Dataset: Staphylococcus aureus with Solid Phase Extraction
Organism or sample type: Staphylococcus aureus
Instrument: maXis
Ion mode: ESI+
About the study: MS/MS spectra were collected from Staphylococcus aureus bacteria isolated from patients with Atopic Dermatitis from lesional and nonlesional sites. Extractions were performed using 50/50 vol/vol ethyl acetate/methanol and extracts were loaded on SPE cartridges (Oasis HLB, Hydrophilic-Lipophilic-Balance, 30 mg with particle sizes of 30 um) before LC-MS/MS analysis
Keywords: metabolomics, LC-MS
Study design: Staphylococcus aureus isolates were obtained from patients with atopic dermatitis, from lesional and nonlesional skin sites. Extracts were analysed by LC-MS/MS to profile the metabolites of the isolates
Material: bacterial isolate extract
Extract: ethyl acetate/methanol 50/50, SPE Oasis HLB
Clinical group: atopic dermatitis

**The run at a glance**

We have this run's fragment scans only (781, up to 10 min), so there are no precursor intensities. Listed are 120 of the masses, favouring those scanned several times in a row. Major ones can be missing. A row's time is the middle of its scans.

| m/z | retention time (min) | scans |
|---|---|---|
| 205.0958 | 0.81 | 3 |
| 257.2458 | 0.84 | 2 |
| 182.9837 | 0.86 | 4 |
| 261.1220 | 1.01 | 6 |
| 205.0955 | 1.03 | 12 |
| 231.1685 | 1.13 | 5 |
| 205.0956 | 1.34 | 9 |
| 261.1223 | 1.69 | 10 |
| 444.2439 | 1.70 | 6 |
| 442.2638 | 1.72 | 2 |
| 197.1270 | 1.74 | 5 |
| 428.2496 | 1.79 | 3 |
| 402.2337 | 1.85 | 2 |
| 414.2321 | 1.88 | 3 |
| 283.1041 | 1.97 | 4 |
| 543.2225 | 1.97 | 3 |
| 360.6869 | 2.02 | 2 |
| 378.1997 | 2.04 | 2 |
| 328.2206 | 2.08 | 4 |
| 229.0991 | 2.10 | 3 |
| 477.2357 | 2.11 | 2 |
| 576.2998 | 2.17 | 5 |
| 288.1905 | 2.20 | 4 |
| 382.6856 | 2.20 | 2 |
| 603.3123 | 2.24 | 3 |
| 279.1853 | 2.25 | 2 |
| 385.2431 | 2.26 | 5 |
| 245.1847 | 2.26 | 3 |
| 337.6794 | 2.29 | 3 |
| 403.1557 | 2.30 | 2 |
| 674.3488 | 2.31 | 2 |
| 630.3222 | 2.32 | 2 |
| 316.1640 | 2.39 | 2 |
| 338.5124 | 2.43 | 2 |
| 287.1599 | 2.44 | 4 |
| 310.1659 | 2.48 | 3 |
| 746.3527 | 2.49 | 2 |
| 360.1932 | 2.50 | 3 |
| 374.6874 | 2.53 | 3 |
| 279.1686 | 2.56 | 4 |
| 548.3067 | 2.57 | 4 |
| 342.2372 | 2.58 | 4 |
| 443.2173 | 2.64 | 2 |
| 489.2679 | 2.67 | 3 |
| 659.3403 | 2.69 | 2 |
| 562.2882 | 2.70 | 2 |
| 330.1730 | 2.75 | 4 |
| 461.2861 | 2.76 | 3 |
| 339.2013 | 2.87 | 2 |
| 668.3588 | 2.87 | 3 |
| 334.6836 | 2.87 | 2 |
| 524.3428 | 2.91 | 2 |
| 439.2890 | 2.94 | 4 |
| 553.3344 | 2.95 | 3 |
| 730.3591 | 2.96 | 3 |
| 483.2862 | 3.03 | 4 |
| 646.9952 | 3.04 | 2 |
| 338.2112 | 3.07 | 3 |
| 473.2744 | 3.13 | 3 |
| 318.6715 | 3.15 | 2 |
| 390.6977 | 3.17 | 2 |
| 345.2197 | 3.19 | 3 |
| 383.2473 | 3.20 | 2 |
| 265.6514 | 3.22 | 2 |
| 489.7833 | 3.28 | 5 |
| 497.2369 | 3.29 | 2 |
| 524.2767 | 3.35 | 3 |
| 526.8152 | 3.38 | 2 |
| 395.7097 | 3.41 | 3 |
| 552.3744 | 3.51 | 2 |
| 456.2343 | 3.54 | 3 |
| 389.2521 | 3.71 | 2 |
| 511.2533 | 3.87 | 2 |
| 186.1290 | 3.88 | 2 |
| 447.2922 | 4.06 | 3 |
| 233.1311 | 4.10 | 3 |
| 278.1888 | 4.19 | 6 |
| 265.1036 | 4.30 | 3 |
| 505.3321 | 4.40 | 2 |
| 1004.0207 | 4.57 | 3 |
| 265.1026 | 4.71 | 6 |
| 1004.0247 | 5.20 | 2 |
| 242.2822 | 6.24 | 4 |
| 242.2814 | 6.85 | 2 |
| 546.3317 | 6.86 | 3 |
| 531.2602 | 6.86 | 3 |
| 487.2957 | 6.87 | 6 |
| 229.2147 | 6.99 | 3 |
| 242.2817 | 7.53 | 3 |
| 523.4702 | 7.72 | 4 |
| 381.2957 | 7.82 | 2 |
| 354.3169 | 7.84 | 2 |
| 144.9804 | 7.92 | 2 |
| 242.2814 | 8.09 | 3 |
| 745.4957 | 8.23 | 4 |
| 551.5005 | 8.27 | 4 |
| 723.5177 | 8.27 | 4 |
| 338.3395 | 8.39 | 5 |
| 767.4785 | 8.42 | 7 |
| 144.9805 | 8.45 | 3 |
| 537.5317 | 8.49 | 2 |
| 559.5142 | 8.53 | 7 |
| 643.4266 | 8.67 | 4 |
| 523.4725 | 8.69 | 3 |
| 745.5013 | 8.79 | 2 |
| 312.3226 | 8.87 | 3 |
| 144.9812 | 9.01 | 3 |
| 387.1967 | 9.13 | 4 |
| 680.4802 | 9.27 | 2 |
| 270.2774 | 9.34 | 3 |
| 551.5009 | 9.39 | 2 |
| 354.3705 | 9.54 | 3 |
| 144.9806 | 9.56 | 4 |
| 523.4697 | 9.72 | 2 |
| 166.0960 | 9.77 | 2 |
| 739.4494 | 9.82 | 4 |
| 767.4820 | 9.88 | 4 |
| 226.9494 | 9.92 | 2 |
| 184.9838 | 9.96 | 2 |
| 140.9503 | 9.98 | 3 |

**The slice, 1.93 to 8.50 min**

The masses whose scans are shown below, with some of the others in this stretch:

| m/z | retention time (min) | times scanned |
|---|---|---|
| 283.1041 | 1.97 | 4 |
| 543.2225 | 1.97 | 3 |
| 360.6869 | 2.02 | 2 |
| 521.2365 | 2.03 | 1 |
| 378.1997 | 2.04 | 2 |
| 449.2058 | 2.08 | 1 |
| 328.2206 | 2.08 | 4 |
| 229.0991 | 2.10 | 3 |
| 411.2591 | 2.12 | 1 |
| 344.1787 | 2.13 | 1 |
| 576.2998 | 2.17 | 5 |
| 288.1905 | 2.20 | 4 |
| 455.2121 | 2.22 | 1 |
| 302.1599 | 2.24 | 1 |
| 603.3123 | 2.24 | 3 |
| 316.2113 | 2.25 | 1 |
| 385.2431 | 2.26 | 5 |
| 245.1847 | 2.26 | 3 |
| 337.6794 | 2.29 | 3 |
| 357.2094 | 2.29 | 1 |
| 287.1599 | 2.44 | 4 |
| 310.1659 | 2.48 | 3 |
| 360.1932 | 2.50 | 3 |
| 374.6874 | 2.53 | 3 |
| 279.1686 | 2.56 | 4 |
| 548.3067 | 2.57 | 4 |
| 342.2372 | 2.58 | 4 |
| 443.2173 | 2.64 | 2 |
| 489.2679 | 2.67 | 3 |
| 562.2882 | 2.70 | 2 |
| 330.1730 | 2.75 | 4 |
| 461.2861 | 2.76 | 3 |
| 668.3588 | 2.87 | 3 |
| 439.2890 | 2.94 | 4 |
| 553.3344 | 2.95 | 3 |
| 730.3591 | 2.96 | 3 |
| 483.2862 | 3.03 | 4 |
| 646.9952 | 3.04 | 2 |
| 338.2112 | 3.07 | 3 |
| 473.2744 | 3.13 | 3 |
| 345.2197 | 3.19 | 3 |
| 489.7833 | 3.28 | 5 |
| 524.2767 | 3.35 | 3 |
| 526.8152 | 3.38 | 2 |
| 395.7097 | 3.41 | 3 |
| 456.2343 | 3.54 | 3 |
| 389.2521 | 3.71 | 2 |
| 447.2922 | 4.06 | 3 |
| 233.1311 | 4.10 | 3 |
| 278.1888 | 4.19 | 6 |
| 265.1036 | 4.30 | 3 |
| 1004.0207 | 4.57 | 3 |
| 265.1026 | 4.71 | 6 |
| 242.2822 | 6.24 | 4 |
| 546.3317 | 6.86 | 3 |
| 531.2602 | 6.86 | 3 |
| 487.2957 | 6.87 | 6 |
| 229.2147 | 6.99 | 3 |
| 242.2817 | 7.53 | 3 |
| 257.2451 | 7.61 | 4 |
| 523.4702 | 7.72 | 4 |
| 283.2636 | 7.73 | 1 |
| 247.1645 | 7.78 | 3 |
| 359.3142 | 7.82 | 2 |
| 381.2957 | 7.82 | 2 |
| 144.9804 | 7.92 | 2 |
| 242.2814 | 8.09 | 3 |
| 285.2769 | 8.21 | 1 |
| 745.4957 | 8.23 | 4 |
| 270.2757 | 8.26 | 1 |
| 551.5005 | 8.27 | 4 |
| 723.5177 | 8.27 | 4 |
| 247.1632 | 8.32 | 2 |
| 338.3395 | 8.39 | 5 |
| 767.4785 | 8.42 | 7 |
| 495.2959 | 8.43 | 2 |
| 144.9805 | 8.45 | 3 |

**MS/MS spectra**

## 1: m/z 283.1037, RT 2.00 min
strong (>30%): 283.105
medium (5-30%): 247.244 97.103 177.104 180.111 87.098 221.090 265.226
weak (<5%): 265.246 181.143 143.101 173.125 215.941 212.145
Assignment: Ion formula probably C14H16N2NaO3+. This ion alone may not settle the call.

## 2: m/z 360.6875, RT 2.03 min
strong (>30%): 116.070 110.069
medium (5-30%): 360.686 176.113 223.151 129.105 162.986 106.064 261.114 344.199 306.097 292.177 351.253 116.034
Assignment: Fragments with one fitting formula: 116.070 C5H10NO2+, 116.034 C4H6NO3+. No formula scored well. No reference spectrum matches.

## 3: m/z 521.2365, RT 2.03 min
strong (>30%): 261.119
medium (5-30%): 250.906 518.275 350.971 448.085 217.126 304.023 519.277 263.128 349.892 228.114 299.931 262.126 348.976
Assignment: Composition C28H33N4O6+; not identified further. This scan alone may not settle the call.
Peak assignments:
261.119 C9H17N4O5+
262.126 C11H20NO6+

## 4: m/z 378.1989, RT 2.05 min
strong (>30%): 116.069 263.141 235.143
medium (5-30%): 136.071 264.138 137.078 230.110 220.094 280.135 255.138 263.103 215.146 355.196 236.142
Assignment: Likely Tyr-Val-Pro, CC(C)C(NC(=O)C(N)Cc1ccc(O)cc1)C(=O)N1CCCC1C(=O)O or a close isomer (C19H27N3O5, [M+H]+).
Peak assignments:
116.069 C5H10NO2+
136.071 C3H10N3O3+
230.110 C9H16N3O4+
235.143 C13H19N2O2+
236.142 C17H18N+
255.138 C17H19O2+
264.138 C18H18NO+
280.135 C18H18NO2+

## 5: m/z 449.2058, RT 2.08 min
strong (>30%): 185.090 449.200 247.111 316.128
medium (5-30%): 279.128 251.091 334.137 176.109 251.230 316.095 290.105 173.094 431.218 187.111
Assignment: Ion formula probably C18H33N4O7S+. This scan alone may not settle the call.
Ranked candidates for C18H32N4O7S [M+H]+:
CSCCC(NC(=O)C(NC(=O)C(N)C(C)O)C(C)O)C(=O)N1CCCC1C(=O)O 0.25
other 0.75
Peak assignments:
176.109 C8H18NOS+
185.090 C8H13N2O3+
187.111 C13H15O+
247.111 C10H19N2O3S+
251.091 C13H15O5+
290.105 C12H20NO5S+
316.095 C12H18N3O5S+
334.137 C16H20N3O5+
449.200 precursor

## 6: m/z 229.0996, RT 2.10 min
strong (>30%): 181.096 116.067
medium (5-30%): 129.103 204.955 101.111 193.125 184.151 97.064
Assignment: C10H17N2O2S+; most likely C10H16N2O2S as [M+H]+. No structure assigned. Likely class: Carboxylic acids and derivatives. This scan alone may not settle the call.
Ranked candidates for C10H16N2O2S [M+H]+:
cyclo(methionylpropyl), CSCCC1NC(=O)C2CCCN2C1=O 0.42
other 0.58
Peak assignments:
97.064 C6H9O+
129.103 C6H13N2O+
181.096 C9H13N2O2+

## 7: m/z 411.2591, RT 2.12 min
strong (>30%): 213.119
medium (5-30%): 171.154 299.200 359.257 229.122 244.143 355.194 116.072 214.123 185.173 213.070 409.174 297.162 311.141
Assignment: Likely CC(C)C(N)C(=O)NC(C(=O)N1CCCC1C(=O)N1CCCC1C(=O)O)C(C)C or a close isomer (C20H34N4O5, [M+H]+). Likely class: Polypeptides. This scan alone may not settle the call.
Peak assignments:
116.072 C5H10NO2+
213.070 C17H9+
213.119 C5H17N4O5+
297.162 C18H21N2O2+
355.194 C16H27N4O5+

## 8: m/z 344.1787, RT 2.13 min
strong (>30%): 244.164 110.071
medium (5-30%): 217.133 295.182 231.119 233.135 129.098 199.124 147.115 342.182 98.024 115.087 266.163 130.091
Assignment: Fragments with one fitting formula: 115.087 C5H11N2O+. No formula scored well. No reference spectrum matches.

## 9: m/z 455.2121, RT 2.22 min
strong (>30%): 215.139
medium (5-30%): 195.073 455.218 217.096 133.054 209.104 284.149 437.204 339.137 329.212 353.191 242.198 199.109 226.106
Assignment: Composition C20H31N4O8+; not identified further. This scan alone may not settle the call.
Ranked candidates for C20H32N4O9 [M+H-H2O]+:
CC(C)C(NC(=O)C1CCCN1C(=O)C(CCC(=O)O)NC(=O)C(N)CCC(=O)O)C(=O)O (in silico) 0.17
other 0.83
Peak assignments:
215.139 C10H19N2O3+
217.096 C12H13N2O2+
226.106 C11H16NO4+
284.149 C14H22NO5+
437.204 C20H29N4O7+

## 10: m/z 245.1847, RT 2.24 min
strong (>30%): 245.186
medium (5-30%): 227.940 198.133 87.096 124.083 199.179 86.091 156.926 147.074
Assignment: Ion formula probably C12H25N2O3+. This scan alone may not settle the call.

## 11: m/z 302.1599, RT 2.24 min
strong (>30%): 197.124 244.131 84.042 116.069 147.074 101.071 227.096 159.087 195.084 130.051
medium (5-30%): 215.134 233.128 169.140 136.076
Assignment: Ion formula probably C14H24NO6+. This scan alone may not settle the call.

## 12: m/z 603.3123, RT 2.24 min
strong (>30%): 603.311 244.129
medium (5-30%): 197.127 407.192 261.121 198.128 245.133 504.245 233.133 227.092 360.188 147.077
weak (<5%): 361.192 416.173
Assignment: Likely CC(C)C(N)C(=O)N1CCCC1C(=O)NC(Cc1ccc(O)cc1)C(=O)N1CCCC1C(=O)NC(CCC(N)=O)C(=O)O or a close isomer (C29H42N6O8, [M+H]+). Likely class: Polypeptides.
Peak assignments:
147.077 C5H11N2O3+
197.127 C10H17N2O2+
244.129 C10H18N3O4+
504.245 C24H34N5O7+
603.311 precursor

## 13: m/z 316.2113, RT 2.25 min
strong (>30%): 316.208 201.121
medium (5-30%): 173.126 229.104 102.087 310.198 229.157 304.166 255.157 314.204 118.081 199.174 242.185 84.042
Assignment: No formula scored well. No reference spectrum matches.

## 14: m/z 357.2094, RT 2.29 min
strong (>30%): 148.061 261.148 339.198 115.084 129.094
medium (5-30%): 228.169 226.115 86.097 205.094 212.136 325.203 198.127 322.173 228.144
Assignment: Ion formula probably C16H29N4O5+. This scan alone may not settle the call.
Peak assignments:
86.097 C5H12N+
148.061 C5H10NO4+
198.127 C14H16N+
205.094 C6H13N4O4+
212.136 C10H18N3O2+
228.169 C11H22N3O2+
322.173 C16H24N3O4+
339.198 C16H27N4O4+

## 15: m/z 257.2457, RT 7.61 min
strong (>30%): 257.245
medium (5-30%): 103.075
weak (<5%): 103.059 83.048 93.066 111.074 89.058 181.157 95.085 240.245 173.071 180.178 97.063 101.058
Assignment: C16H33O2+; most likely C16H32O2 as [M+H]+. No structure assigned.

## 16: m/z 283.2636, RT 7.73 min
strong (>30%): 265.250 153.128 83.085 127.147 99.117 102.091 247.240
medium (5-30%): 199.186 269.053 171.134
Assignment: Ion formula probably C18H35O2+.
Peak assignments:
83.085 C6H11+
99.117 C7H15+
127.147 C9H19+
153.128 C10H17O+
247.240 C18H31+
265.250 C18H33O+

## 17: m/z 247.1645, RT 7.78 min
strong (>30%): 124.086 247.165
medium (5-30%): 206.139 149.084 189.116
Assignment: Composition C12H19N6+; not identified further. This scan alone may not settle the call.
Peak assignments:
124.086 C6H10N3+
206.139 C10H16N5+
247.165 precursor

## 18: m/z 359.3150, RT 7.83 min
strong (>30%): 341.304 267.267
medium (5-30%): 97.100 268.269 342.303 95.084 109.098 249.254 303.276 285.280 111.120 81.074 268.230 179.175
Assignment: Likely the lipid MG 18:0 (C21H42O4, [M+H]+).
Peak assignments:
95.084 C7H11+
97.100 C7H13+
249.254 C18H33+
267.267 C18H35O+
285.280 C18H37O2+
341.304 C21H41O3+

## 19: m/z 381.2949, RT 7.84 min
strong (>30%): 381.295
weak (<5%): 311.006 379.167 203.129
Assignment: Appears at about the same time as scan 18, and the two masses fit one molecule, C21H42O4, as [M+H]+ there and [M+Na]+ here. So this ion is probably C21H42NaO4+.

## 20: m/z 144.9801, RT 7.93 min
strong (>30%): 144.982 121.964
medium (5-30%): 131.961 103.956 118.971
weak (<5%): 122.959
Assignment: Likely iron adduct ion: FeC3H7NO2+. This scan alone may not settle the call.

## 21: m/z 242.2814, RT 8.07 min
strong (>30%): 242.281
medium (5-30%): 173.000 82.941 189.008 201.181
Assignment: Ion formula probably C16H36N+. This scan alone may not settle the call.

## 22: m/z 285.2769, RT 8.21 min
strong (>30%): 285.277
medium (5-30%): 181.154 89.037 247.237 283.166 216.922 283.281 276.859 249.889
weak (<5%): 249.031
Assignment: Ion formula probably C18H37O2+. This scan alone may not settle the call.

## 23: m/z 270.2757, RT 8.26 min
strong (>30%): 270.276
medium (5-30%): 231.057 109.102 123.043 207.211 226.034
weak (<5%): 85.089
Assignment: Ion formula probably C17H36NO+. This scan alone may not settle the call.

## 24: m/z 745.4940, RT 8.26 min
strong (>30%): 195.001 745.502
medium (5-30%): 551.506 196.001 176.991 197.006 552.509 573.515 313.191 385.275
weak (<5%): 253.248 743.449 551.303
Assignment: C38H75NaO10P+; most likely C38H75O10P as [M+Na]+. No structure assigned. Likely class: Glycerophospholipids.
Peak assignments:
176.991 C3H7NaO5P+
385.275 C25H37O3+
551.506 C35H67O4+
745.502 precursor

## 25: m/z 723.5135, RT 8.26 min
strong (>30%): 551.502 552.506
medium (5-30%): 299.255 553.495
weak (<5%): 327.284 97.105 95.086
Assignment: Comes out with scan 24, and the two masses fit one molecule, C38H75O10P, as [M+Na]+ there and [M+H]+ here. So this ion is probably C38H76O10P+.
Peak assignments:
95.086 C7H11+
299.255 C18H35O3+
551.502 C35H67O4+

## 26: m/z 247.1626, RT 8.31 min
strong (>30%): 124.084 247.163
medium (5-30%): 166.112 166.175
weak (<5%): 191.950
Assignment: Ion formula probably C11H23N2O4+. This scan alone may not settle the call.

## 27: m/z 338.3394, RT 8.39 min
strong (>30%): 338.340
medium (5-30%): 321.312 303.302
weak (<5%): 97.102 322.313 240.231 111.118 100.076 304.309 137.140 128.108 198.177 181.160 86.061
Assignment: Likely the lipid FA 22:1 amide (C22H43NO, [M+H]+).

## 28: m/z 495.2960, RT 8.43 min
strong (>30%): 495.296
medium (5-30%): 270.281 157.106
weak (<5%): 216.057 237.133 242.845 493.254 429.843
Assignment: Composition C29H45NaO3P+; not identified further. This ion alone may not settle the call.

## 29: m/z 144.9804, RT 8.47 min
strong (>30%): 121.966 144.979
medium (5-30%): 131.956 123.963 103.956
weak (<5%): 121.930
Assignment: Likely inorganic or metal-containing ion. This scan alone may not settle the call.

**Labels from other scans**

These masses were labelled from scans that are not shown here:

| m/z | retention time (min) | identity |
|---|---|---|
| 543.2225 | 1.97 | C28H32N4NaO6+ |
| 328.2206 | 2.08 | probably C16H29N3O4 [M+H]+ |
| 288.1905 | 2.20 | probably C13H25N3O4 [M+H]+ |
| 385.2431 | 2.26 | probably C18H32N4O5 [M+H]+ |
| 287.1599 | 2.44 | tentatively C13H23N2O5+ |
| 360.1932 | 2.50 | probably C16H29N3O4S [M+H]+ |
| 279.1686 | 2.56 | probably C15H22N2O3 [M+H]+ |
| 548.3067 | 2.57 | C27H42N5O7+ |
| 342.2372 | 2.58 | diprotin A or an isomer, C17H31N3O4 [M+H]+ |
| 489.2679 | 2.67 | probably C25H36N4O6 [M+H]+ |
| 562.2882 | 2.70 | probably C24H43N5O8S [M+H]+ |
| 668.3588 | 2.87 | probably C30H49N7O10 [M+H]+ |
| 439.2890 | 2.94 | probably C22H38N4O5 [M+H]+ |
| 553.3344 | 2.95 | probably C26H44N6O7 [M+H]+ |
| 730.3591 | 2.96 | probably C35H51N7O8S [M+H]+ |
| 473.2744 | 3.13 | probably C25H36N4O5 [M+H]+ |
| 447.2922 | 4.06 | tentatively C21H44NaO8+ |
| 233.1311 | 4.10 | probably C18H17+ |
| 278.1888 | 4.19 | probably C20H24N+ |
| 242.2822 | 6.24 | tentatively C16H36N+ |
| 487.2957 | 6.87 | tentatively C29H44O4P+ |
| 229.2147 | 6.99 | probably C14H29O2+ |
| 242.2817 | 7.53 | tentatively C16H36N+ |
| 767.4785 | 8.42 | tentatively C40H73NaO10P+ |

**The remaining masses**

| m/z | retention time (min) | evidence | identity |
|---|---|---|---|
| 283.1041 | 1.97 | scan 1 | tentatively C14H16N2NaO3+ |
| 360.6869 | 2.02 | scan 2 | unlabelled |
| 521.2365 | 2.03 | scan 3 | probably C28H33N4O6+ |
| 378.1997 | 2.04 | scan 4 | likely Tyr-Val-Pro or an isomer, C19H27N3O5 [M+H]+ |
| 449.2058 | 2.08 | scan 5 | tentatively C18H33N4O7S+ |
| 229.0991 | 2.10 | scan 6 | probably C10H16N2O2S [M+H]+ |
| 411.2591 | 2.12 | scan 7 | likely CC(C)C(N)C(=O)NC(C(=O)N1CCCC1C(=O)N1CCCC1C(=O)O)C(C)C or an isomer, C20H34N4O5 [M+H]+ |
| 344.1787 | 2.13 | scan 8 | unlabelled |
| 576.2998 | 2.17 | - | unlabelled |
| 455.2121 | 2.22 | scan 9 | probably C20H31N4O8+ |
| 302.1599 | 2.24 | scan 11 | tentatively C14H24NO6+ |
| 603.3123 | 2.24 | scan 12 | likely CC(C)C(N)C(=O)N1CCCC1C(=O)NC(Cc1ccc(O)cc1)C(=O)N1CCCC1C(=O)NC(CCC(N)=O)C(=O)O or an isomer, C29H42N6O8 [M+H]+ |
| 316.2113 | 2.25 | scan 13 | unlabelled |
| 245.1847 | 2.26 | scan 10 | tentatively C12H25N2O3+ |
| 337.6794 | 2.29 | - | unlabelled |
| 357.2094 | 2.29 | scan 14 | tentatively C16H29N4O5+ |
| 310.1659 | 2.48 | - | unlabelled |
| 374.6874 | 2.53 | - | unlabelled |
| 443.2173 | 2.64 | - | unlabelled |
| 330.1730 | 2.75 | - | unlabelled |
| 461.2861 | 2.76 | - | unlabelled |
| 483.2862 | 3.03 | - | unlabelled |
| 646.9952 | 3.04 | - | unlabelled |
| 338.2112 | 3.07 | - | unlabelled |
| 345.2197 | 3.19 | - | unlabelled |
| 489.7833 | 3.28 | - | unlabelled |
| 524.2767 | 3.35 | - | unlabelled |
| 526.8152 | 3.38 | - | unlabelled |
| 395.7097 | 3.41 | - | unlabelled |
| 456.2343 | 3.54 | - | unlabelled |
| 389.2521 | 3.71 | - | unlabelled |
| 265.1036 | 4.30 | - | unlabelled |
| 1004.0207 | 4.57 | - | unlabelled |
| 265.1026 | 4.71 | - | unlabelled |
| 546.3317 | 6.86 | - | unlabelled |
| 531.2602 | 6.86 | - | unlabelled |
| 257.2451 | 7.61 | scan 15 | probably C16H32O2 [M+H]+ |
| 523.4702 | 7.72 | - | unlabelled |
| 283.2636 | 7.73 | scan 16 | tentatively C18H35O2+ |
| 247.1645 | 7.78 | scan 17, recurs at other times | probably C12H19N6+ (perhaps background, or a peak's tail) |
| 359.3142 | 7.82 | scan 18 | likely MG 18:0, C21H42O4 [M+H]+ |
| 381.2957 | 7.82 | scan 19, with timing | probably [M+Na]+ of the molecule that gives 359.3142 (likely MG 18:0) |
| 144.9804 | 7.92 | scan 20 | probably an iron adduct ion |
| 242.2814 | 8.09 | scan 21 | tentatively C16H36N+ |
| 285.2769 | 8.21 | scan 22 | tentatively C18H37O2+ |
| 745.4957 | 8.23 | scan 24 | probably C38H75O10P [M+Na]+ |
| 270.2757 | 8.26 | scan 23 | tentatively C17H36NO+ |
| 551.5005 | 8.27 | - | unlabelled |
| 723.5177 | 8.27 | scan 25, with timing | probably [M+H]+ of the molecule that gives 745.4957 (C38H75O10P) |
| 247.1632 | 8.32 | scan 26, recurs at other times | tentatively C11H23N2O4+ (perhaps background, or a peak's tail) |
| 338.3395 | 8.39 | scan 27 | likely FA 22:1 amide, C22H43NO [M+H]+, usually a lab contaminant |
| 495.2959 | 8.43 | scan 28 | probably C29H45NaO3P+ |
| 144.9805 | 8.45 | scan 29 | probably an inorganic or metal-containing ion |

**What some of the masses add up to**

- At 7.82 min, 2 masses probably come from one molecule, likely MG 18:0 (C21H42O4): 359.3142 [M+H]+ and 381.2957 [M+Na]+.
- At 8.23 min, 2 masses probably come from one molecule, C38H75O10P: 745.4957 [M+Na]+ and 723.5177 [M+H]+.